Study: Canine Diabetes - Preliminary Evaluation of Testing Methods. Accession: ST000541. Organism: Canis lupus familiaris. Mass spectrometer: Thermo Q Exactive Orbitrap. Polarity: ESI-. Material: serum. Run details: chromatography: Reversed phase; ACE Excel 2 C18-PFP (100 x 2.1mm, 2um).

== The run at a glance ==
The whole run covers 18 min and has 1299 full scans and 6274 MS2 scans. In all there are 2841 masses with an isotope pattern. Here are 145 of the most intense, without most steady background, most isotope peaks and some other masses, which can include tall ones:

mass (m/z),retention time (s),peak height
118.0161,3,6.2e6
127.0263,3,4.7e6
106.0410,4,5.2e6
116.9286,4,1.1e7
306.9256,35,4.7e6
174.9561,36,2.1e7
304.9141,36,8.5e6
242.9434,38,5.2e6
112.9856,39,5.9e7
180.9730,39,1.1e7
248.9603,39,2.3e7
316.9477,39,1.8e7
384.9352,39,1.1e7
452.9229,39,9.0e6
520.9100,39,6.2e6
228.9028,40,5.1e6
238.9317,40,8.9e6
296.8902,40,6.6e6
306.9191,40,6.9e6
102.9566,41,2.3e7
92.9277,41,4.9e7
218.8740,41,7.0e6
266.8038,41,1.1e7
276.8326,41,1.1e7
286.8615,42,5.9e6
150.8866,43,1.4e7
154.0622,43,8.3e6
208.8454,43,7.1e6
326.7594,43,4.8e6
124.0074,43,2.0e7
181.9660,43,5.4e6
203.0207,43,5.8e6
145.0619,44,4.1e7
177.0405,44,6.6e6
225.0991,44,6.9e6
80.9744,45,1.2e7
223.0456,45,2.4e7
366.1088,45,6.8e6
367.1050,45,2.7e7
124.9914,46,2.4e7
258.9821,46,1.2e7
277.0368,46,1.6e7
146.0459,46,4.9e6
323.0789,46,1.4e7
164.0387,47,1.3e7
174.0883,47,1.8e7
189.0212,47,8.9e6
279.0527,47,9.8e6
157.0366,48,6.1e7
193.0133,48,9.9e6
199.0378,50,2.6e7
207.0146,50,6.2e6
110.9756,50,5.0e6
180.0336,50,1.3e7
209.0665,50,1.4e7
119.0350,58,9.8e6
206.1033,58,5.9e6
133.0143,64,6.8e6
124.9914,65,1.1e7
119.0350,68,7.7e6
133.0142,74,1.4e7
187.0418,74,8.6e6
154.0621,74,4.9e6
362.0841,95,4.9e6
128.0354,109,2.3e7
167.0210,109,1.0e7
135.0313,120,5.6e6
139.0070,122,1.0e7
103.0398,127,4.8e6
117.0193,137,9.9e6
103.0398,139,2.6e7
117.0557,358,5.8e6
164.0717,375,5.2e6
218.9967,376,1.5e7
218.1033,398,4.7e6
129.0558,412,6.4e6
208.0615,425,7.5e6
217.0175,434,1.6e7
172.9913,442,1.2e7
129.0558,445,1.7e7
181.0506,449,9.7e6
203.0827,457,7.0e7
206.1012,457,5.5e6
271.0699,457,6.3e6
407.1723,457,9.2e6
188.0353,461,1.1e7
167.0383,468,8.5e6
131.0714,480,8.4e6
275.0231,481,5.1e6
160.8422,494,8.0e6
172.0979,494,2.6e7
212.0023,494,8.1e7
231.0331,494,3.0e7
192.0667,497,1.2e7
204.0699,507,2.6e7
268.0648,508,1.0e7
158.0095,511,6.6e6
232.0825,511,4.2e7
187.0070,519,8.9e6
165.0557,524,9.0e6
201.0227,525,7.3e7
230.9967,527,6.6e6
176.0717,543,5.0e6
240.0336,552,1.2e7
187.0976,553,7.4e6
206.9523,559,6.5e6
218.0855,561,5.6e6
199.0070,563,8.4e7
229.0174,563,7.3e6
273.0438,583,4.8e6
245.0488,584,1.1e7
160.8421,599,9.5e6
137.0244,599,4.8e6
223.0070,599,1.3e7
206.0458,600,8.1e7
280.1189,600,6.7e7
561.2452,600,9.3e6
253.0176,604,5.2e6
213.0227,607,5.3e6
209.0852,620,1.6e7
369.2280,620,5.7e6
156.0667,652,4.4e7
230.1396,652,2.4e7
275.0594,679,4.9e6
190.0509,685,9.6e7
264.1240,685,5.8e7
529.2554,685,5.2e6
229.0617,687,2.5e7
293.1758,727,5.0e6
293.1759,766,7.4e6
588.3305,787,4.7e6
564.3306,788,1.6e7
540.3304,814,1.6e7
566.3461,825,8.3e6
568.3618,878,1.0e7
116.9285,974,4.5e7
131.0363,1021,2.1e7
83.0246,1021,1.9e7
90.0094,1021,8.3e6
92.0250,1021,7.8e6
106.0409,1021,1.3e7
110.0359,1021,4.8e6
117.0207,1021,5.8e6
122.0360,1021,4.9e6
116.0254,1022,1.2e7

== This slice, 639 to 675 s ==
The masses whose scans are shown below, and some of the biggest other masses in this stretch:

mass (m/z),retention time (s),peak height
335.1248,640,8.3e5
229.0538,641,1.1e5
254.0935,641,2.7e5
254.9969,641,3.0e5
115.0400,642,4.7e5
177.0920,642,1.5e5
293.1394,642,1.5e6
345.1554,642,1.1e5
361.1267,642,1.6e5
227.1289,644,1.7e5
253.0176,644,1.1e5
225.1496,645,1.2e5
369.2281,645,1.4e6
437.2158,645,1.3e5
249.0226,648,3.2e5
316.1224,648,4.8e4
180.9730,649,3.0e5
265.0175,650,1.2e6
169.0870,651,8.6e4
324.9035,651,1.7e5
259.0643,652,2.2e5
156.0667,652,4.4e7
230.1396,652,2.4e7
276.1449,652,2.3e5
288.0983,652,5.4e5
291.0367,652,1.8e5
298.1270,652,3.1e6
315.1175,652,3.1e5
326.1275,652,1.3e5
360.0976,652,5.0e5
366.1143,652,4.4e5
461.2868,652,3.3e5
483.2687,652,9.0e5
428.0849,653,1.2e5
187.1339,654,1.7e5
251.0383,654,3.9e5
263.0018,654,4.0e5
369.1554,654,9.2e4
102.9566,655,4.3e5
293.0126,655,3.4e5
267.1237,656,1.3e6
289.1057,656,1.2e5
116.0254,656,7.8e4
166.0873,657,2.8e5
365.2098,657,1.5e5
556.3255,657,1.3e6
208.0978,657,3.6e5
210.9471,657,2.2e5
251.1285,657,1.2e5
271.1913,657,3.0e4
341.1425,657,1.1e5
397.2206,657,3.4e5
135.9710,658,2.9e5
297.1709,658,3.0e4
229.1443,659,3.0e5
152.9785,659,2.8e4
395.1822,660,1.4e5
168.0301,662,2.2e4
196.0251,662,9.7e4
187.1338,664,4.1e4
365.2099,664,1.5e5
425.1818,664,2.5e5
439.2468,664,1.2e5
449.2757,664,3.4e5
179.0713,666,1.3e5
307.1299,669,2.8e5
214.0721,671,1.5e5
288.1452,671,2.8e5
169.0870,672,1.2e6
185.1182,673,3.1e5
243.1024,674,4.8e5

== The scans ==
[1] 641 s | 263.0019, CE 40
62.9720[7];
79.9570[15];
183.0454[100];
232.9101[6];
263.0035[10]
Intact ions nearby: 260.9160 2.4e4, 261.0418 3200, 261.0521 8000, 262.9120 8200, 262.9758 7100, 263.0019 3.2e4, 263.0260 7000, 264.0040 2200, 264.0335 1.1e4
Likely formula C12H8O5S ([M-H]-, ion C12H7O5S-).
Ranked candidates for C12H8O5S [M-H]-:
  O=S(=O)(O)Oc1ccc2c(c1)oc1ccccc12 (in silico) 7%
  dibenzofuran-1-yl hydrogen sulfate, O=S(=O)(O)Oc1cccc2oc3ccccc3c12 5%
  dibenzofuran-4-yl hydrogen sulfate, O=S(=O)(O)Oc1cccc2c1oc1ccccc12 (in silico) 3%
  dibenzofuran-2-yl hydrogen sulfate, O=S(=O)(O)Oc1ccc2oc3ccccc3c2c1 (in silico) 3%
  other 82%
Assigned peaks:
  263.0035: C12H7O5S- precursor
  183.0454: C12H7O2-

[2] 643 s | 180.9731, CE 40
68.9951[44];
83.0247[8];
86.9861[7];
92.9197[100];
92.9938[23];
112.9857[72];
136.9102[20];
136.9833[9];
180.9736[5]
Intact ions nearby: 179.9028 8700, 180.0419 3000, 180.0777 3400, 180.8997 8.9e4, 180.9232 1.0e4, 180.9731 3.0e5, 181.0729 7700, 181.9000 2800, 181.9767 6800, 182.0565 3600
Likely inorganic or metal-containing ion.

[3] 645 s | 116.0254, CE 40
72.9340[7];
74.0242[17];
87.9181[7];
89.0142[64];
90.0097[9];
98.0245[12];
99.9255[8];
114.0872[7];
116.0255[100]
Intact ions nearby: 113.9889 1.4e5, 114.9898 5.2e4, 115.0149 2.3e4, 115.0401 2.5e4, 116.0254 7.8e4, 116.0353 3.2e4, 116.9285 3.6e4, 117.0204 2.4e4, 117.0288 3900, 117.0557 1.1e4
Likely formula C6H3N3 ([M-H]-, ion C6H2N3-). This scan alone may not settle the call.
Assigned peaks:
  116.0255: C6H2N3- precursor
  90.0097: C4N3-

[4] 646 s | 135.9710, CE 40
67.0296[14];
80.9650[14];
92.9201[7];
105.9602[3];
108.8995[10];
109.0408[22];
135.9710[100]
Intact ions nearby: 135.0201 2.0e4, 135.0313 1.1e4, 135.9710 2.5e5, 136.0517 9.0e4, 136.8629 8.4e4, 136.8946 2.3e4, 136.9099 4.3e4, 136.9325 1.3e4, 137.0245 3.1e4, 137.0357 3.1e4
Likely formula C2H3NO4S ([M-H]-, ion C2H2NO4S-).

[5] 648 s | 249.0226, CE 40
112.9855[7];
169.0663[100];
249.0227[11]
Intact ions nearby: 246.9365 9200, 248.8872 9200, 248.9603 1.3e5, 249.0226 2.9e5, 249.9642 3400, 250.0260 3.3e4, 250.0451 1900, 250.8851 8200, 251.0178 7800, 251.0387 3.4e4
Likely formula C12H10O4S ([M-H]-, ion C12H9O4S-).
Ranked candidates for C12H10O4S [M-H]-:
  (4-phenylphenyl) hydrogen sulfate, O=S(=O)(O)Oc1ccc(-c2ccccc2)cc1 40%
  (3-phenylphenyl) hydrogen sulfate, O=S(=O)(O)Oc1cccc(-c2ccccc2)c1 8%
  other 52%
Assigned peaks:
  249.0227: C12H9O4S- precursor
  169.0663: C12H9O-

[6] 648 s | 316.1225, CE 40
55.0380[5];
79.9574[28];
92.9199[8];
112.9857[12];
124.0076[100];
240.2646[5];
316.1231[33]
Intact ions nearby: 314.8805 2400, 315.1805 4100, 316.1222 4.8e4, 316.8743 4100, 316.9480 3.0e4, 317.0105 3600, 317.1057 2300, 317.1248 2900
Candidate ion formulas, none certain: C14H22NO5S- 0.46.

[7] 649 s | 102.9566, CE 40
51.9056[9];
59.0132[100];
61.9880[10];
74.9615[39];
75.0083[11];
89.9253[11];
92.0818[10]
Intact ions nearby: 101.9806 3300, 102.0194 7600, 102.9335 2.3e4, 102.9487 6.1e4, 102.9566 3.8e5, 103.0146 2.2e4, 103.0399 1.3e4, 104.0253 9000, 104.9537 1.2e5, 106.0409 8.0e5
Neutral losses: CO to 74.9615.

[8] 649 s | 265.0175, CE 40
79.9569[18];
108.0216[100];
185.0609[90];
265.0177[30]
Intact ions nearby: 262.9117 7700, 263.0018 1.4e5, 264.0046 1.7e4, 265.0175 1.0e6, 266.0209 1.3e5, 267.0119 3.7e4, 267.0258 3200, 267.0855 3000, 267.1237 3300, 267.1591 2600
Likely formula C12H10O5S ([M-H]-, ion C12H9O5S-).
Assigned peaks:
  265.0177: C12H9O5S- precursor
  185.0609: C12H9O2-
  108.0216: C6H4O2-•

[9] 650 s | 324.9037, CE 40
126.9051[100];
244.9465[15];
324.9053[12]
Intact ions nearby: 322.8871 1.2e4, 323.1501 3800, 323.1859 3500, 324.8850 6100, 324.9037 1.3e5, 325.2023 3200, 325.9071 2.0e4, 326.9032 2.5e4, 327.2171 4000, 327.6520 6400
Likely inorganic or metal-containing ion.

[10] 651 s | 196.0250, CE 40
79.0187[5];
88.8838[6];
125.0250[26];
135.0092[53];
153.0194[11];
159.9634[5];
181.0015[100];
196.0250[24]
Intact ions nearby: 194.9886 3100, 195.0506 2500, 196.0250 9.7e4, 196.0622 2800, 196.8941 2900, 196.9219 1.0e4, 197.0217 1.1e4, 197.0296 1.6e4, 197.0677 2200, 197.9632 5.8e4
Likely formula C8H7NO5 ([M-H]-, ion C8H6NO5-).
Ranked candidates for C8H7NO5 [M-H]-:
  5-Nitrovanillin, COc1cc(C=O)cc([N+](=O)[O-])c1O 57%
  other 43%
Assigned peaks:
  196.0250: C8H6NO5- precursor
  153.0194: C7H5O4-
  125.0250: C6H5O3-
  79.0187: C5H3O-

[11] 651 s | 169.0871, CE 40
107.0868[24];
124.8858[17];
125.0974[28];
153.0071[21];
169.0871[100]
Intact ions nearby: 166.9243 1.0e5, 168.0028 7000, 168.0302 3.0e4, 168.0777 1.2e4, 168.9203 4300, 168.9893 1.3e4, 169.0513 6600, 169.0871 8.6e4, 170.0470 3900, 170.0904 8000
Ion formula C9H13O3-; adduct and structure open.
Assigned peaks:
  169.0871: C9H13O3- precursor
  125.0974: C8H13O-
  107.0868: C8H11-

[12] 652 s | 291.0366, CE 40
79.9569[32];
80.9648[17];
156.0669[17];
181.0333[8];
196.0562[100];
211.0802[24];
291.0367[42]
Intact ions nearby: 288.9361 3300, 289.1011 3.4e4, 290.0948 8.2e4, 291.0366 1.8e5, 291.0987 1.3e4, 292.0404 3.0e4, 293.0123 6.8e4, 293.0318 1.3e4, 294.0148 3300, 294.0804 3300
Candidate ion formulas, none certain: C11H15O5S2- 0.64. Top candidate: [M-H]- of C11H16O5S2. Under C11H15O5S2-: assigned product ions: 211.0802 C11H15O2S-, 181.0333 C9H9O2S-, 80.9648 HO3S-. Neutral losses: SO3 to 211.0802.

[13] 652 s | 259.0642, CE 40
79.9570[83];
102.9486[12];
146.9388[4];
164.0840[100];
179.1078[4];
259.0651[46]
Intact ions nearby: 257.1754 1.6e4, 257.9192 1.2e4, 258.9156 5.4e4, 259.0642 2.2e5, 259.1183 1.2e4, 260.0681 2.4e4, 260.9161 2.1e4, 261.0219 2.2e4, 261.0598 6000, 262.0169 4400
Likely formula C11H16O5S ([M-H]-, ion C11H15O5S-). Likely class: Organic sulfuric acids and derivatives.
Ranked candidates for C11H16O5S [M-H]-:
  (2-tert-butyl-4-methoxyphenyl) hydrogen sulfate, COc1ccc(OS(=O)(=O)O)c(C(C)(C)C)c1 6%
  COc1cc(C)c(OS(=O)(=O)O)cc1C(C)C (in silico) 4%
  other 90%
Assigned peaks:
  259.0651: C11H15O5S- precursor
  179.1078: C11H15O2-
  164.0840: C10H12O2-•

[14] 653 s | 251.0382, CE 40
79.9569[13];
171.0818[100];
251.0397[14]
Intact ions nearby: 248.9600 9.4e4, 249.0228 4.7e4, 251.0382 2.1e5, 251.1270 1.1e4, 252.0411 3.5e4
Likely formula C12H12O4S ([M-H]-, ion C12H11O4S-).
Assigned peaks:
  251.0397: C12H11O4S- precursor
  171.0818: C12H11O-

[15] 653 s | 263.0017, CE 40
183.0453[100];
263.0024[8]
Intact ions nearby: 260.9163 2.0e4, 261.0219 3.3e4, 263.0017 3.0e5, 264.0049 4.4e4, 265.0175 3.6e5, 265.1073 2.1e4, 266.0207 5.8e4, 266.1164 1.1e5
Likely formula C12H8O5S ([M-H]-, ion C12H7O5S-).
Assigned peaks:
  263.0024: C12H7O5S- precursor
  183.0453: C12H7O2-

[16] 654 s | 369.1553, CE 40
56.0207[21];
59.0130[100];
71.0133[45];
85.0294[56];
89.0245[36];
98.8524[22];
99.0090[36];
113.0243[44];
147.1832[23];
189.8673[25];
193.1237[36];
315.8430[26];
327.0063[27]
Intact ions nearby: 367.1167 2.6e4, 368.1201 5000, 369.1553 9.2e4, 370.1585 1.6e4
Ion formula C18H25O8-; adduct and structure open.
Ranked candidates for C18H26O8 [M-H]-:
  CC(C)(C)Cc1cc(CO)ccc1OC1OC(C(=O)O)C(O)C(O)C1O 13%
  CC(C)c1cc(OC2OC(C(=O)O)C(O)C(O)C2O)cc(C(C)C)c1O 11%
  other 76%
Assigned peaks:
  193.1237: C12H17O2-
  113.0243: C5H5O3-
  99.0090: C4H3O3-
  89.0245: C3H5O3-
  85.0294: C4H5O2-
  71.0133: C3H3O2-
  59.0130: C2H3O2-

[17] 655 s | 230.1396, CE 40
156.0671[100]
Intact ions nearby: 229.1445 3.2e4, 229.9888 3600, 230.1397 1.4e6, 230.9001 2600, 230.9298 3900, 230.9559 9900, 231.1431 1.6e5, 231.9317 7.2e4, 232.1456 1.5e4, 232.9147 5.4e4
Likely formula C11H21NO4 ([M-H]-, ion C11H20NO4-).
Ranked candidates for C11H21NO4 [M-H]-:
  CC(C)CC(NC(=O)OC(C)(C)C)C(=O)O 26%
  Boc-isoleucine, CCC(C)C(NC(=O)OC(C)(C)C)C(=O)O 9%
  CC(C)(C)OC(=O)NC(C(=O)O)C(C)(C)C 5%
  other 60%
Assigned peaks:
  156.0671: C7H10NO3-

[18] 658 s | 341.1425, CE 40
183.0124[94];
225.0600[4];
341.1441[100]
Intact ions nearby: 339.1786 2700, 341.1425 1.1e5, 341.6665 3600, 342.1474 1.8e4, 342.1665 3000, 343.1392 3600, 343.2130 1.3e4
Likely formula C17H26O5S ([M-H]-, ion C17H25O5S-).
Ranked candidates for C17H26O5S [M-H]-:
  9-(4-sulfophenyl)undecanoic acid, CCC(CCCCCCCC(=O)O)c1ccc(S(=O)(=O)O)cc1 46%
  10-(4-sulfophenyl)undecanoic acid, CC(CCCCCCCCC(=O)O)c1ccc(S(=O)(=O)O)cc1 19%
  7-(4-sulfophenyl)undecanoic acid, CCCCC(CCCCCC(=O)O)c1ccc(S(=O)(=O)O)cc1 4%
  6-(4-sulfophenyl)undecanoic acid, CCCCCC(CCCCC(=O)O)c1ccc(S(=O)(=O)O)cc1 3%
  other 28%
Assigned peaks:
  341.1441: C17H25O5S- precursor
  225.0600: C11H13O3S-
  183.0124: C8H7O3S-

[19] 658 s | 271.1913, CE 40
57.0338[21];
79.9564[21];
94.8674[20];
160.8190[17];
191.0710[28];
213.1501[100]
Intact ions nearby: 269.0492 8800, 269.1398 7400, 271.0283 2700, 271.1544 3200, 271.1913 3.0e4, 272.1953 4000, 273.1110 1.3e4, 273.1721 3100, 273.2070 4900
Ion formula C15H27O4-; adduct and structure open.
Assigned peaks:
  213.1501: C12H21O3-
  57.0338: C3H5O-

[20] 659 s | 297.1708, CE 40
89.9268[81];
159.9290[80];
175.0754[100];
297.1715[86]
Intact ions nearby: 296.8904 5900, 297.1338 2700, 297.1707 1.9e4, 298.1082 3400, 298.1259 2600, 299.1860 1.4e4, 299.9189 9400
Tentative composition C16H25O5-. Some main peaks are unassigned, so the spectrum may be mixed.

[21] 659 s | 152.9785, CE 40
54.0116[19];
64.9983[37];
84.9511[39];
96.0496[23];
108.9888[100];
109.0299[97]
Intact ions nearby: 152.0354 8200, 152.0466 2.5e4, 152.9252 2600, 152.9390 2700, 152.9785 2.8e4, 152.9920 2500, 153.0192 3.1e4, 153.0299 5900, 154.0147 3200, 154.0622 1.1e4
Neutral losses: CO2 to 108.9888. The spectrum may be mixed.

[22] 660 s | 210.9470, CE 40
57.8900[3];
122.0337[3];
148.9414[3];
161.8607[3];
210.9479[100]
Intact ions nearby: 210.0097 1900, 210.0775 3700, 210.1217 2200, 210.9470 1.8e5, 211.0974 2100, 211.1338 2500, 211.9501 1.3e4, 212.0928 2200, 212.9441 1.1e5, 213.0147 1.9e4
Likely inorganic or metal-containing ion.

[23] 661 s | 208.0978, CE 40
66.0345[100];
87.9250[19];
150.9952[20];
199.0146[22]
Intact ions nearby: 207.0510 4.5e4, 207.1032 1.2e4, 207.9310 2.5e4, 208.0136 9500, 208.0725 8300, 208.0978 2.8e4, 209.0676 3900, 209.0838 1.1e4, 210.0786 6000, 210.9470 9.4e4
Likely formula C11H15NO3 ([M-H]-, ion C11H14NO3-). The spectrum may be mixed.
Assigned peaks:
  66.0345: C4H4N-

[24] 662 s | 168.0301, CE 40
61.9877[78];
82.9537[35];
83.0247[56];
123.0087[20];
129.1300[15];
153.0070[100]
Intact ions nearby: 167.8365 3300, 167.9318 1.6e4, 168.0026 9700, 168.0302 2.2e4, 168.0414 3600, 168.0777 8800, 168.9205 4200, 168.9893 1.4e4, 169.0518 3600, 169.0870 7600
Ion formula C7H6NO4-; adduct and structure open.

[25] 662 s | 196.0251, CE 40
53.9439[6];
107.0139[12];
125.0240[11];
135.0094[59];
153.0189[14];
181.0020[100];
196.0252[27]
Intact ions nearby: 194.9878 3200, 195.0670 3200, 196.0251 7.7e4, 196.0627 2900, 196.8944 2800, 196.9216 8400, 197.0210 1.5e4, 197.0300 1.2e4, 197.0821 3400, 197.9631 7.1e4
Likely formula C8H7NO5 ([M-H]-, ion C8H6NO5-).
Ranked candidates for C8H7NO5 [M-H]-:
  5-Nitrovanillin, COc1cc(C=O)cc([N+](=O)[O-])c1O 57%
  other 43%
Assigned peaks:
  196.0252: C8H6NO5- precursor
  153.0189: C7H5O4-
  125.0240: C6H5O3-

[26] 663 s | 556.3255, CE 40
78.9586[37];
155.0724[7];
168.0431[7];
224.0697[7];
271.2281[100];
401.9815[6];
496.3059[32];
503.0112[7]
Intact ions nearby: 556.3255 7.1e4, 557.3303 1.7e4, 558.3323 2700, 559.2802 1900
Ion formula C25H51NO10P-; adduct and structure open. Likely class: Glycerophospholipids.
Assigned peaks:
  496.3059: C23H47NO8P-
  271.2281: C16H31O3-
  224.0697: C7H15NO5P-
  168.0431: C4H11NO4P-
  155.0724: C8H11O3-
  78.9586: O3P-

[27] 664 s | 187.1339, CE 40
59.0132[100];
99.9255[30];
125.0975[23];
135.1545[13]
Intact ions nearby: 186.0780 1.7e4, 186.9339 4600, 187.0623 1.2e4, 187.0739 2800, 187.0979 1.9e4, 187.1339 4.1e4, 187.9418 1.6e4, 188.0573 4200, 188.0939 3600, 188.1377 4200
Ion formula C10H19O3-; adduct and structure open.
Assigned peaks:
  125.0975: C8H13O-
  59.0132: C2H3O2-

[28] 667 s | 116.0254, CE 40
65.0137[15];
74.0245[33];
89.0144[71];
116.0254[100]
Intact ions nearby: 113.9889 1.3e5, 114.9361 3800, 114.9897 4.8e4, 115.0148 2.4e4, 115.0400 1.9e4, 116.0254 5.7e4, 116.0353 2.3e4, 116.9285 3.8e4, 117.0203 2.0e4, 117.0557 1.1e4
Likely formula C6H3N3 ([M-H]-, ion C6H2N3-).
Ranked candidates for C6H3N3 [M-H]-:
  prop-1-ene-1,1,3-tricarbonitrile, N#CCC=C(C#N)C#N 11%
  1H-pyrrole-3,4-dicarbonitrile, N#Cc1c[nH]cc1C#N 4%
  1H-pyrrole-2,3-dicarbonitrile, N#Cc1cc[nH]c1C#N 3%
  other 82%

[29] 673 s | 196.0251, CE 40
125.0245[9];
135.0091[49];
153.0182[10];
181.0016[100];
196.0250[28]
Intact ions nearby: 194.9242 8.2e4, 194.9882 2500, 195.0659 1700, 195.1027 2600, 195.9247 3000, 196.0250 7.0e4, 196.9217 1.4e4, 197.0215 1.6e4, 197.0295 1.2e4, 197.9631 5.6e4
Likely formula C8H7NO5 ([M-H]-, ion C8H6NO5-).
Ranked candidates for C8H7NO5 [M-H]-:
  5-Nitrovanillin, COc1cc(C=O)cc([N+](=O)[O-])c1O 57%
  other 43%
Assigned peaks:
  196.0250: C8H6NO5- precursor
  125.0245: C6H5O3-

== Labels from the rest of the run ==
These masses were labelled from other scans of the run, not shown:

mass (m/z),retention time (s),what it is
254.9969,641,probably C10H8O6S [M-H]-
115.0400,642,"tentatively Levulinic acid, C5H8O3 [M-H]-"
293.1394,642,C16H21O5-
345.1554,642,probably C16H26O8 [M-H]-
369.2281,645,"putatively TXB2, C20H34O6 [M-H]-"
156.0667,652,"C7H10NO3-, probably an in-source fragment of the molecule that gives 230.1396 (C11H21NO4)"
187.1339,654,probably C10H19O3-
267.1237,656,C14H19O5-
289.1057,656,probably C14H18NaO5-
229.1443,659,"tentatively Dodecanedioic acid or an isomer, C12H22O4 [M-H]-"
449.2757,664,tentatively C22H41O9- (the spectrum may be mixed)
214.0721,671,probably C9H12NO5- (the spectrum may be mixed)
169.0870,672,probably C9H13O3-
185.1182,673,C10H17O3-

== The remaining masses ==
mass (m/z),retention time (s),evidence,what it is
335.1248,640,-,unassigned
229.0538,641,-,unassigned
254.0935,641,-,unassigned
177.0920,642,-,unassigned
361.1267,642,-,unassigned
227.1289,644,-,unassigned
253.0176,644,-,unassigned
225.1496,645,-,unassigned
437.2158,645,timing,probably [M-H+HCOONa]- of the molecule that gives 369.2281 (putatively TXB2)
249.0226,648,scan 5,probably C12H10O4S [M-H]-
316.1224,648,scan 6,unassigned
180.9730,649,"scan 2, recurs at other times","probably an inorganic or metal-containing ion (perhaps background, or a peak's tail)"
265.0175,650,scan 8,probably C12H10O5S [M-H]-
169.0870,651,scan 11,C9H13O3-
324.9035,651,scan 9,probably an inorganic or metal-containing ion
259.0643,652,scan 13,probably C11H16O5S [M-H]-
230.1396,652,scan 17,probably C11H21NO4 [M-H]-
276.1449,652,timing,probably [M+HCOO]- of the molecule that gives 230.1396 (C11H21NO4)
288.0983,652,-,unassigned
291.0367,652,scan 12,unassigned
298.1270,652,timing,probably [M-H+HCOONa]- of the molecule that gives 230.1396 (C11H21NO4)
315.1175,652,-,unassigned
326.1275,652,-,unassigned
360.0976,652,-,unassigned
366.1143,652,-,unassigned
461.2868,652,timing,probably [2M-H]- of the molecule that gives 230.1396 (C11H21NO4)
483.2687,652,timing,probably [2M+Na-2H]- of the molecule that gives 230.1396 (C11H21NO4)
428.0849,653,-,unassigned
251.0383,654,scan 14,probably C12H12O4S [M-H]-
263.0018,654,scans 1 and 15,probably C12H8O5S [M-H]-
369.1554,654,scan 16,C18H25O8-
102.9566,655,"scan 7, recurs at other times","unassigned (perhaps background, or a peak's tail)"
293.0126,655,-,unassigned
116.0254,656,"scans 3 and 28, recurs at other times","probably C6H3N3 [M-H]- (perhaps background, or a peak's tail)"
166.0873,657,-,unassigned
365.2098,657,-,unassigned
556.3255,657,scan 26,C25H51NO10P-
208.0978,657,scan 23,probably C11H15NO3 [M-H]- (the spectrum may be mixed)
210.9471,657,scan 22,probably an inorganic or metal-containing ion
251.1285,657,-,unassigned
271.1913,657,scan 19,C15H27O4-
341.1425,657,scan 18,probably C17H26O5S [M-H]-
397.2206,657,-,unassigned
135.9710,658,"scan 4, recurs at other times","probably C2H3NO4S [M-H]- (perhaps background, or a peak's tail)"
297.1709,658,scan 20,tentatively C16H25O5- (the spectrum may be mixed)
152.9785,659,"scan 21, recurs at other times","unassigned (perhaps background, or a peak's tail)"
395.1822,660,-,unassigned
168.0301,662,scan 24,C7H6NO4-
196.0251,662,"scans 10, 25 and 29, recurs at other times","probably C8H7NO5 [M-H]- (perhaps background, or a peak's tail)"
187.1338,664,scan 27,C10H19O3-
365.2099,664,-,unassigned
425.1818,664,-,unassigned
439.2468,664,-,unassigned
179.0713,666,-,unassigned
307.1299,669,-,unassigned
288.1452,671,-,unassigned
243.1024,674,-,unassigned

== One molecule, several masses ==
- At 645 s, 2 masses probably come from one molecule, putatively TXB2 (C20H34O6): 369.2281 [M-H]- and 437.2158 [M-H+HCOONa]-.
- At 652 s, 6 masses probably come from one molecule, C11H21NO4: 230.1396 [M-H]-, 276.1449 [M+HCOO]-, 298.1270 [M-H+HCOONa]-, 461.2868 [2M-H]-, 483.2687 [2M+Na-2H]- and 156.0667 fragment.